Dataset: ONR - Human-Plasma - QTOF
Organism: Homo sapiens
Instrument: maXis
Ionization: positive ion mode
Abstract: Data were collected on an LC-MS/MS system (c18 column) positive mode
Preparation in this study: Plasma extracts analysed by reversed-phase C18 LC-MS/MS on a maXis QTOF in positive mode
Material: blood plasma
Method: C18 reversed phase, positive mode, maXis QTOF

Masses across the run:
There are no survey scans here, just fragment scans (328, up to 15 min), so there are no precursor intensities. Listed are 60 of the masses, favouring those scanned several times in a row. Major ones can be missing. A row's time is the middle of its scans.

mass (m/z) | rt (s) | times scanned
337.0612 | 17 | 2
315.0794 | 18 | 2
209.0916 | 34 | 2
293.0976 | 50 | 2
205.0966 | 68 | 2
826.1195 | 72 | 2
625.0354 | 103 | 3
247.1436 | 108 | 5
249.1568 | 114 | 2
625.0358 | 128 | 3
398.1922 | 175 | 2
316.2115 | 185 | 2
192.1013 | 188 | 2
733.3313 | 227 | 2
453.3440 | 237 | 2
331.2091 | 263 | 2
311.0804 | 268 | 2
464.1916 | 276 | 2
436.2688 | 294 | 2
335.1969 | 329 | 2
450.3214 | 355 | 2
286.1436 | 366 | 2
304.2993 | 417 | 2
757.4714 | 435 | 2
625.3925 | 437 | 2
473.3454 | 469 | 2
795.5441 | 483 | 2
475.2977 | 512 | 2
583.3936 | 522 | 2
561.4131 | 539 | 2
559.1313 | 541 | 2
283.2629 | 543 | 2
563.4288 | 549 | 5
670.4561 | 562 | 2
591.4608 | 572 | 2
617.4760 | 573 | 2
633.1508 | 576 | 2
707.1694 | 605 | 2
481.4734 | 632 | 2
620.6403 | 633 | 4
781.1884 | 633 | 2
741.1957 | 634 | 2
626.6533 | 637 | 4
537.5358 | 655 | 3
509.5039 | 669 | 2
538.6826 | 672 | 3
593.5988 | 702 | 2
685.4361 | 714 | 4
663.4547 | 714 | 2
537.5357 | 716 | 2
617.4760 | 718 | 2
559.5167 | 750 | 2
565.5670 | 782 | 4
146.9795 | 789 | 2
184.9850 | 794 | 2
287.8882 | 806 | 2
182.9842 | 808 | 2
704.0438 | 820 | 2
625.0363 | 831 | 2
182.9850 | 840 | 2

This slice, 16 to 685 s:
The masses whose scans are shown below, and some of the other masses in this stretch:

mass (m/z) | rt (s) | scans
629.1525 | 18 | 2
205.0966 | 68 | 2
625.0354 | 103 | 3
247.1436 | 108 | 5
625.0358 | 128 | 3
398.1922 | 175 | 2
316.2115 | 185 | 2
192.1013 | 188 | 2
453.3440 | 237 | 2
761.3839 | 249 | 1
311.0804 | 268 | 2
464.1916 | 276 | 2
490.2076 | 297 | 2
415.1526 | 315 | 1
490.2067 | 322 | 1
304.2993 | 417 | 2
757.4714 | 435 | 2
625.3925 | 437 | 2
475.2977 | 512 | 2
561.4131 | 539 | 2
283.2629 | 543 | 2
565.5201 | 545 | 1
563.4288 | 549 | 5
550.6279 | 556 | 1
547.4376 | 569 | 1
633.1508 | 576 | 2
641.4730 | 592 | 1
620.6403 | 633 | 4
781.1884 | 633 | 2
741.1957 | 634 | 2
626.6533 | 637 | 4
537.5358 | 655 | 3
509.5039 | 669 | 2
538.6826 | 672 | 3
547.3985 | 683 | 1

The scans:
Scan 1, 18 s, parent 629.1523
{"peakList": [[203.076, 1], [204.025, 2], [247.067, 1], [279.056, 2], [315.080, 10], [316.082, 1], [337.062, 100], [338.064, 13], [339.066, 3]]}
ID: No annotation.

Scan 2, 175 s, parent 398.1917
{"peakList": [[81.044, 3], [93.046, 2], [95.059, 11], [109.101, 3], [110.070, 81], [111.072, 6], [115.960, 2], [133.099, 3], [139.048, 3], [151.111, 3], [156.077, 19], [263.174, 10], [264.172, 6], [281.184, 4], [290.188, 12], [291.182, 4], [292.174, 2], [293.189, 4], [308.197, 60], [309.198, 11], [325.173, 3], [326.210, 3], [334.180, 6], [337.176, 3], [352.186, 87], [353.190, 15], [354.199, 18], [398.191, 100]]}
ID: C18H28N3O7+; most likely C18H27N3O7 as [M+H]+. No structure assigned.
Annotated peaks: 398.191 C18H28N3O7+ precursor; 352.186 C17H26N3O5+ loss of CH2O2; 308.197 C16H26N3O3+ loss of C2H2O4; 281.184 C15H25N2O3+; 263.174 C15H23N2O2+; 156.077 C6H10N3O2+; 110.070 C5H8N3+; 95.059 C5H7N2+
Chance of each structure for C18H27N3O7 [M+H]+: O=C(CCCCCCCCC(C(=O)O)C(=O)O)NC(Cc1cnc[nH]1)C(=O)O (in silico) 0.17; something else 0.83

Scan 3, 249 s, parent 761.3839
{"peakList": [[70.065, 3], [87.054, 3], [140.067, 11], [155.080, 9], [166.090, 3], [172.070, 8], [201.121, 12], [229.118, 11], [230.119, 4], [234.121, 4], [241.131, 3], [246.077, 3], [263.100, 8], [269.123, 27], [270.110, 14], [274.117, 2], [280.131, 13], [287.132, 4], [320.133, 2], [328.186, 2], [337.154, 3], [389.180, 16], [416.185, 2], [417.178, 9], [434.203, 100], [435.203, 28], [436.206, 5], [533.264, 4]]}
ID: Best ion formula, uncertain: C35H53N8O11+. Likely class: Carboxylic acids and derivatives.
Annotated peaks: 270.110 C12H12N7O+; 263.100 C9H11N8O2+; 172.070 C6H10N3O3+; 155.080 C7H11N2O2+
Chance of each structure for C35H52N8O11 [M+H]+: CCC(C)C(NC(=O)C(N)CC(=O)O)C(=O)NC(C(=O)N1CCCC1C(=O)NCC(=O)NC(CC(N)=O)C(=O)NC(Cc1ccccc1)C(=O)O)C(C)C (in silico) 0.10; something else 0.90

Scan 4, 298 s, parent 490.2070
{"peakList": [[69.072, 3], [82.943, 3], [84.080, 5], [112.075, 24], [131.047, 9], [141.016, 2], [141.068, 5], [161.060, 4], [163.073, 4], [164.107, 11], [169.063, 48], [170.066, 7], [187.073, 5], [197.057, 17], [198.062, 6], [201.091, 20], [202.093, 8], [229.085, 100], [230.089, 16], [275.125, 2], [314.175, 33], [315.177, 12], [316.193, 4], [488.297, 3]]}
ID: C25H32NO9+; most likely C25H31NO9 as [M+H]+. No structure assigned.
Annotated peaks: 314.175 C19H24NO3+; 229.085 C14H13O3+; 201.091 C13H13O2+; 169.063 C12H9O+; 164.107 C10H14NO+; 112.075 C6H10NO+; 84.080 C5H10N+
Chance of each structure for C25H31NO9 [M+H]+: COc1cc(C=CC=CC=CC(=O)N2CCCCC2)ccc1OC1OC(C(=O)O)C(O)C(O)C1O (in silico) 0.15; something else 0.85

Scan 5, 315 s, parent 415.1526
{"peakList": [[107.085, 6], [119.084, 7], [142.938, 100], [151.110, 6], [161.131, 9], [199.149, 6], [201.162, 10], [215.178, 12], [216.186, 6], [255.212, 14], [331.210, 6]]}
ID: Small ions: 161.131 C12H17+, 119.084 C9H11+, 107.085 C8H11+.

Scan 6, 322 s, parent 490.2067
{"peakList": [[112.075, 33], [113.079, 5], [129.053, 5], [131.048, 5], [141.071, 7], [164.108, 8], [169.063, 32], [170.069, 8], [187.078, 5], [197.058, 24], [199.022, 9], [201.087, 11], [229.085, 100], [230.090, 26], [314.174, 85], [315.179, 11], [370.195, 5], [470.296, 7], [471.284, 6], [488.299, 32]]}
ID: C25H32NO9+; most likely C25H31NO9 as [M+H]+. No structure assigned.
Annotated peaks: 314.174 C19H24NO3+; 229.085 C14H13O3+; 199.022 C8H7O6+; 169.063 C12H9O+; 129.053 C6H9O3+; 112.075 C6H10NO+
Chance of each structure for C25H31NO9 [M+H]+: COc1cc(C=CC=CC=CC(=O)N2CCCCC2)ccc1OC1OC(C(=O)O)C(O)C(O)C1O (in silico) 0.15; something else 0.85

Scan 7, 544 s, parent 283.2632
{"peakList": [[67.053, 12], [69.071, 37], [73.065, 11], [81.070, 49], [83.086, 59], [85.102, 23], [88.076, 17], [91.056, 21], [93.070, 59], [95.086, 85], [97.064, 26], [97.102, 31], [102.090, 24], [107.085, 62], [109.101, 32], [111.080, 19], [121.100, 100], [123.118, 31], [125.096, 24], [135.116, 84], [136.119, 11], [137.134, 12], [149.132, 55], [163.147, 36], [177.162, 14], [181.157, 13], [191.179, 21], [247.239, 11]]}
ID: C18H35O2+; most likely C18H34O2 as [M+H]+. No structure assigned.
Annotated peaks: 149.132 C11H17+; 135.116 C10H15+; 125.096 C8H13O+; 121.100 C9H13+; 111.080 C7H11O+; 109.101 C8H13+; 107.085 C8H11+; 97.064 C6H9O+; 95.086 C7H11+; 93.070 C7H9+; 83.086 C6H11+; 81.070 C6H9+; 73.065 C4H9O+

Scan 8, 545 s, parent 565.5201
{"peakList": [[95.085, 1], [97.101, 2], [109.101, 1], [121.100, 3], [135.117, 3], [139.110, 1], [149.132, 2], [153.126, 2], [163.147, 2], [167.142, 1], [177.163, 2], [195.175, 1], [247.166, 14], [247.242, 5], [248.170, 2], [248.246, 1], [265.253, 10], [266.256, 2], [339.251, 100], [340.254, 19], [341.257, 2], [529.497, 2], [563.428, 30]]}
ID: Best ion formula, uncertain: C36H69O4+.
Annotated peaks: 339.251 C20H35O4+; 265.253 C18H33O+; 247.242 C18H31+

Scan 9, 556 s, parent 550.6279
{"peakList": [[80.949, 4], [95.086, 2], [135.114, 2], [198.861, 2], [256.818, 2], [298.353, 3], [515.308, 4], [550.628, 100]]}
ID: Best ion formula, uncertain: C38H80N+.

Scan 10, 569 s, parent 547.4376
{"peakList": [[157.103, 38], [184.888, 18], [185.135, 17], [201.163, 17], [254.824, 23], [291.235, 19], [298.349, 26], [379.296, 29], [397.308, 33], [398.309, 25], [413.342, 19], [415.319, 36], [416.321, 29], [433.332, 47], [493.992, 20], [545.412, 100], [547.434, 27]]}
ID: Best ion formula, uncertain: C34H59O5+. A better scan would help confirm this. Much of the strong signal is not assigned to this ion.

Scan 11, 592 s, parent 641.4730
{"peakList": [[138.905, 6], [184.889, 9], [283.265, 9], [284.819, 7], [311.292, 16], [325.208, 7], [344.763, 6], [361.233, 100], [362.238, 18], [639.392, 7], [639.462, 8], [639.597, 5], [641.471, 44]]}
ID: Ranked ion formulas (unconfirmed): C35H65N2O8+ 0.15.

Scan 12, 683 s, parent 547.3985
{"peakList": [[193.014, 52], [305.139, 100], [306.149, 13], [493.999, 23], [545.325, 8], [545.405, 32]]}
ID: Composition C33H55O6+; not identified further. A better scan would help confirm this.

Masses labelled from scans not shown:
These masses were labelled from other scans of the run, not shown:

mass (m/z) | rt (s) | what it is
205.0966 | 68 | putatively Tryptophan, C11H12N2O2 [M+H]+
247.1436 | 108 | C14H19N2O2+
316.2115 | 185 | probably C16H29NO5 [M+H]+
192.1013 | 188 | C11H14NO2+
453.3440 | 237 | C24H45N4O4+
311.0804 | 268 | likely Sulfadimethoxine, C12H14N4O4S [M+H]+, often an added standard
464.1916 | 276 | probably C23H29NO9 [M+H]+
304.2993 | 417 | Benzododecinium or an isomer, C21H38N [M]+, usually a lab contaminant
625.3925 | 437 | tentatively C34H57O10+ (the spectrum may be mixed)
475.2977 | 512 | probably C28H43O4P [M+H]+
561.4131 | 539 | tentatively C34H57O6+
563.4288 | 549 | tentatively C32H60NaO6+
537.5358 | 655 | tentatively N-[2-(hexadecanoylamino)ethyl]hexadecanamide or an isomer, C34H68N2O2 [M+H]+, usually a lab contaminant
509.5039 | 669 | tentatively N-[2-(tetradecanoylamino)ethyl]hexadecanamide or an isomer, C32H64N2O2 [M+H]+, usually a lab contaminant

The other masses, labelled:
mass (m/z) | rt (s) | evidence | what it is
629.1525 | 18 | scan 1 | unknown
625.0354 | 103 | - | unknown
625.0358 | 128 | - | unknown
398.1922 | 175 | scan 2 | probably C18H27N3O7 [M+H]+
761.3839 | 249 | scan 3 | tentatively C35H53N8O11+
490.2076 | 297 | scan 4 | probably C25H31NO9 [M+H]+
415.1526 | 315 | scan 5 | unknown
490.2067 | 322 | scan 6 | probably C25H31NO9 [M+H]+
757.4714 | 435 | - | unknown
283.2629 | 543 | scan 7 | probably C18H34O2 [M+H]+
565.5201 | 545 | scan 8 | tentatively C36H69O4+
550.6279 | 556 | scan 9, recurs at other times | tentatively C38H80N+ (perhaps background, or a peak's tail)
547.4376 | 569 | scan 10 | tentatively C34H59O5+ (the spectrum may be mixed)
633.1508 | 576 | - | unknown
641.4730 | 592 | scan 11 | unknown
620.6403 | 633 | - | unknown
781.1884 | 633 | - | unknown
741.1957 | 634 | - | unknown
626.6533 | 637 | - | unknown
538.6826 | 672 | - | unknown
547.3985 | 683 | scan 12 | probably C33H55O6+